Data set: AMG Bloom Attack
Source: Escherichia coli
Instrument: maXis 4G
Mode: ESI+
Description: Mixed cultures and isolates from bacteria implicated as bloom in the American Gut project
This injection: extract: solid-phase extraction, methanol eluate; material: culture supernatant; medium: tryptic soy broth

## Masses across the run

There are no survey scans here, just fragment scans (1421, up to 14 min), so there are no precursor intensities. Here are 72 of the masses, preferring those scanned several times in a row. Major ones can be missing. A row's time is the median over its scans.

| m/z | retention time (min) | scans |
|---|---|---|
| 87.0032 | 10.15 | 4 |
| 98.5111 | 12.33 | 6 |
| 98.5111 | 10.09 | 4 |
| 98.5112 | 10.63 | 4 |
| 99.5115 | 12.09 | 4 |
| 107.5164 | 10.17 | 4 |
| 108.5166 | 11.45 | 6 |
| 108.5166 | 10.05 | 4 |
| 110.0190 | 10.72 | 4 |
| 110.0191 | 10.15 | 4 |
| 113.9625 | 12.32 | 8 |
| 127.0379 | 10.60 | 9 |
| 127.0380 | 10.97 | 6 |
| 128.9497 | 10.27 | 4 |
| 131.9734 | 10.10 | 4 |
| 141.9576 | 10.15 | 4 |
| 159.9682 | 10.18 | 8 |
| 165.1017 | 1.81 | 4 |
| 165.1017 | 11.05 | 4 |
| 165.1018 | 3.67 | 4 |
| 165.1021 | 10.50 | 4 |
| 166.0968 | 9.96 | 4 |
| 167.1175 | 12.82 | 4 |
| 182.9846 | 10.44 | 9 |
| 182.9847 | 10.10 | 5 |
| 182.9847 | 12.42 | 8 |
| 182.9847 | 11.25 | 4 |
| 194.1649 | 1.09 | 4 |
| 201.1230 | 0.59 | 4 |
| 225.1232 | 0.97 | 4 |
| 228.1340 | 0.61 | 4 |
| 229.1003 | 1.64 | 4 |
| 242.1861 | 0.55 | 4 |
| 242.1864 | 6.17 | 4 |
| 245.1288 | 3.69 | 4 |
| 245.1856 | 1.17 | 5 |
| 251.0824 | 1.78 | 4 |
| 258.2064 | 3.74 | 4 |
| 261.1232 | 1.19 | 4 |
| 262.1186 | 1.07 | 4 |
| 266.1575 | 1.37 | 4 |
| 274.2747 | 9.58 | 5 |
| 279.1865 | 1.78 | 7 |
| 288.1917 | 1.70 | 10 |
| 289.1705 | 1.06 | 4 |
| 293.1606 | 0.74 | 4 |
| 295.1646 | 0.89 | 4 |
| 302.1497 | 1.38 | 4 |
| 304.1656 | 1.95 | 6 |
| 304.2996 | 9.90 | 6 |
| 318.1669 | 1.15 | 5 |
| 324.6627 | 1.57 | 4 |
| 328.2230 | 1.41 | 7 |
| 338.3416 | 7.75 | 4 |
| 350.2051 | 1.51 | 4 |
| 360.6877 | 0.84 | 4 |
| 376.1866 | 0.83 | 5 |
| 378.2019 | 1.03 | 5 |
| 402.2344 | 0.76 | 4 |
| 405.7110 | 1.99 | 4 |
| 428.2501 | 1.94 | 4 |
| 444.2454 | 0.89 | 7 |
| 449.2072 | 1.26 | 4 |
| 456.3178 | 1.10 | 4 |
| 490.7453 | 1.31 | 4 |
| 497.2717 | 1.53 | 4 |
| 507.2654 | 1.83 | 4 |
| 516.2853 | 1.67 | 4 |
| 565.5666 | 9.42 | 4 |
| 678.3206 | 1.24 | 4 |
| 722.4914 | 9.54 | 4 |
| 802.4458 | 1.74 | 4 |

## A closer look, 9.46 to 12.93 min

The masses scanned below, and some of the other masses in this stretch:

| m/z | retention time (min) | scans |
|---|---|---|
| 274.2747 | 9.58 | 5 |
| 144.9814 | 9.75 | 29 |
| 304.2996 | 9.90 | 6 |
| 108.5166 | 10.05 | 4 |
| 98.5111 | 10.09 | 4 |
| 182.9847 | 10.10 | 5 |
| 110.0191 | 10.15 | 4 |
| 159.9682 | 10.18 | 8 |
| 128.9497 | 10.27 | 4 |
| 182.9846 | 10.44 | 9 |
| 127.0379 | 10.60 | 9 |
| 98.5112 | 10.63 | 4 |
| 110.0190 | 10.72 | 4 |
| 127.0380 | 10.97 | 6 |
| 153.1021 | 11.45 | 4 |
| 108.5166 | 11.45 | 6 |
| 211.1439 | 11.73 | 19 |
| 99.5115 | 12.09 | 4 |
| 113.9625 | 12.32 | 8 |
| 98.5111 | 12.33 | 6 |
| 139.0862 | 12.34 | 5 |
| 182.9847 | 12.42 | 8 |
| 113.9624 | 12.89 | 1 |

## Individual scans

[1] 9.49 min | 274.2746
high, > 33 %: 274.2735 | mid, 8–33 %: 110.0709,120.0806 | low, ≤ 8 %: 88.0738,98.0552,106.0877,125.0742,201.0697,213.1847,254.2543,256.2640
Best ion formula, uncertain: C16H36NO2+.

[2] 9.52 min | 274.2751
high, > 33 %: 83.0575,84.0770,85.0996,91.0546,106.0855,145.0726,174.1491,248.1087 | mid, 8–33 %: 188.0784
Best ion formula, uncertain: C16H36NO2+.

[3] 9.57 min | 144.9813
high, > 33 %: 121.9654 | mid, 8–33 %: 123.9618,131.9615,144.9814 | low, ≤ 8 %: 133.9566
Likely inorganic or metal-containing ion. (p = 0.80)

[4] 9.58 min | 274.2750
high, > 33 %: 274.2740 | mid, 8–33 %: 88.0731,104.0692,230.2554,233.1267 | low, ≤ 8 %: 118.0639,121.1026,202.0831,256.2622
Best ion formula, uncertain: C16H36NO2+.

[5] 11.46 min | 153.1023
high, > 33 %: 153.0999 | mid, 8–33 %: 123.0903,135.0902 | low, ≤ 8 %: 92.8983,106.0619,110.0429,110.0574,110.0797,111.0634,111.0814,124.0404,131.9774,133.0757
Likely formula C8H12N2O ([M+H]+, ion C8H13N2O+). (p = 0.91).
Peak assignments: 153.0999 C8H13N2O+ precursor | 135.0902 C8H11N2+ | 123.0903 C7H11N2+ | 111.0814 C7H11O+
Candidates for C8H12N2O [M+H]+, with the chance of each: 5-(3-methyloxetan-3-yl)-2H-pyrrol-3-amine, CC1(C2=NCC(N)=C2)COC1 0.17 | CCc1cnc(CCO)cn1 (in silico) 0.03 | other 0.80

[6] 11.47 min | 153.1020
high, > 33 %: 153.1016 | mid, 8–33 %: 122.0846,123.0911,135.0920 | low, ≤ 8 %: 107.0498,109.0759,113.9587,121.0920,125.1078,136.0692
Likely formula C8H12N2O ([M+H]+, ion C8H13N2O+). (p = 0.93).
Peak assignments: 153.1016 C8H13N2O+ precursor | 135.0920 C8H11N2+ | 125.1078 C7H13N2+ | 123.0911 C7H11N2+ | 109.0759 C6H9N2+ | 107.0498 C7H7O+

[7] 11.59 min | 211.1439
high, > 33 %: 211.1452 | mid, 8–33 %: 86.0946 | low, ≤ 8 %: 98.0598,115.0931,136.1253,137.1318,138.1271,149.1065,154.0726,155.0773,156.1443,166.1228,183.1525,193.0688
Composition C11H19N2O2+; not identified further. (p = 0.92).
Peak assignments: 211.1452 C11H19N2O2+ precursor | 166.1228 C10H16NO+ | 149.1065 C9H13N2+ | 138.1271 C9H16N+ | 137.1318 C10H17+ | 98.0598 C5H8NO+ | 86.0946 C5H12N+
Candidates for C11H18N2O2 [M+H]+, with the chance of each: Cyclo(proline-leucine), CC(C)CC1NC(=O)C2CCCN2C1=O 0.11 | CCCCC1NC(=O)C2CCCN2C1=O 0.06 | other 0.83

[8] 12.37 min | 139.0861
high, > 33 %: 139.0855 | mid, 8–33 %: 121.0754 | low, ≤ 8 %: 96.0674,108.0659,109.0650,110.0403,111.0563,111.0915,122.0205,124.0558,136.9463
Likely formula C7H10N2O ([M+H]+, ion C7H11N2O+). (p = 0.81).
Peak assignments: 139.0855 C7H11N2O+ precursor | 121.0754 C7H9N2+ | 111.0915 C6H11N2+ | 111.0563 C5H7N2O+
Candidates for C7H10N2O [M+H]+, with the chance of each: 1,2,3,3a,4,5-hexahydroindazol-6-one, O=C1C=C2NNCC2CC1 0.11 | 3,4,5,6-tetrahydro-2H-cyclopenta[c]pyrazole-3a-carbaldehyde, O=CC12CCCC1=NNC2 0.05 | other 0.84

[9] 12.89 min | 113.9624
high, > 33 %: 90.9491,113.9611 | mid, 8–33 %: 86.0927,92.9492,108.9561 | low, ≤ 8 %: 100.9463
Likely inorganic or metal-containing ion. A better scan would help confirm this. (p = 0.64)

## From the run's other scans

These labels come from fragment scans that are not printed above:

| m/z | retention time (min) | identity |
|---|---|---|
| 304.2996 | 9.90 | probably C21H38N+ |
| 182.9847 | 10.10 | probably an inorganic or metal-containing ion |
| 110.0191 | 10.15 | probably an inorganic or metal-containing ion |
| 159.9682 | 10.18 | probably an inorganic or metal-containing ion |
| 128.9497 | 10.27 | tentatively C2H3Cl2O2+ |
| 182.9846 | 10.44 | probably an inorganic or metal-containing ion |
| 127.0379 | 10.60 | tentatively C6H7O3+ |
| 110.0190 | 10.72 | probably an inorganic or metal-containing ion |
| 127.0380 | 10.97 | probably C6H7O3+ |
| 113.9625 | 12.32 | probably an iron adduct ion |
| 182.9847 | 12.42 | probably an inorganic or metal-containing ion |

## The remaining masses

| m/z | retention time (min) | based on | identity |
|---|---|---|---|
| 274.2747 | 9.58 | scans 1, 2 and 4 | tentatively C16H36NO2+ |
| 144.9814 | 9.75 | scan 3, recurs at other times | probably an inorganic or metal-containing ion (perhaps background, or a peak's tail) |
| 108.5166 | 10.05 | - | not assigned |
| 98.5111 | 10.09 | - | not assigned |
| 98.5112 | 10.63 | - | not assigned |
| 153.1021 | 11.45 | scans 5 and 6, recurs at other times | probably C8H12N2O [M+H]+ (perhaps background, or a peak's tail) |
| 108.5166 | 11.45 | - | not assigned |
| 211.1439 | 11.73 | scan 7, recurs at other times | C11H19N2O2+ (perhaps background, or a peak's tail) |
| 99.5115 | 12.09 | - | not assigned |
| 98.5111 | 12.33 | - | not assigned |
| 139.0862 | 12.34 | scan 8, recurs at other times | probably C7H10N2O [M+H]+ (perhaps background, or a peak's tail) |
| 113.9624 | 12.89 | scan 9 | probably an inorganic or metal-containing ion |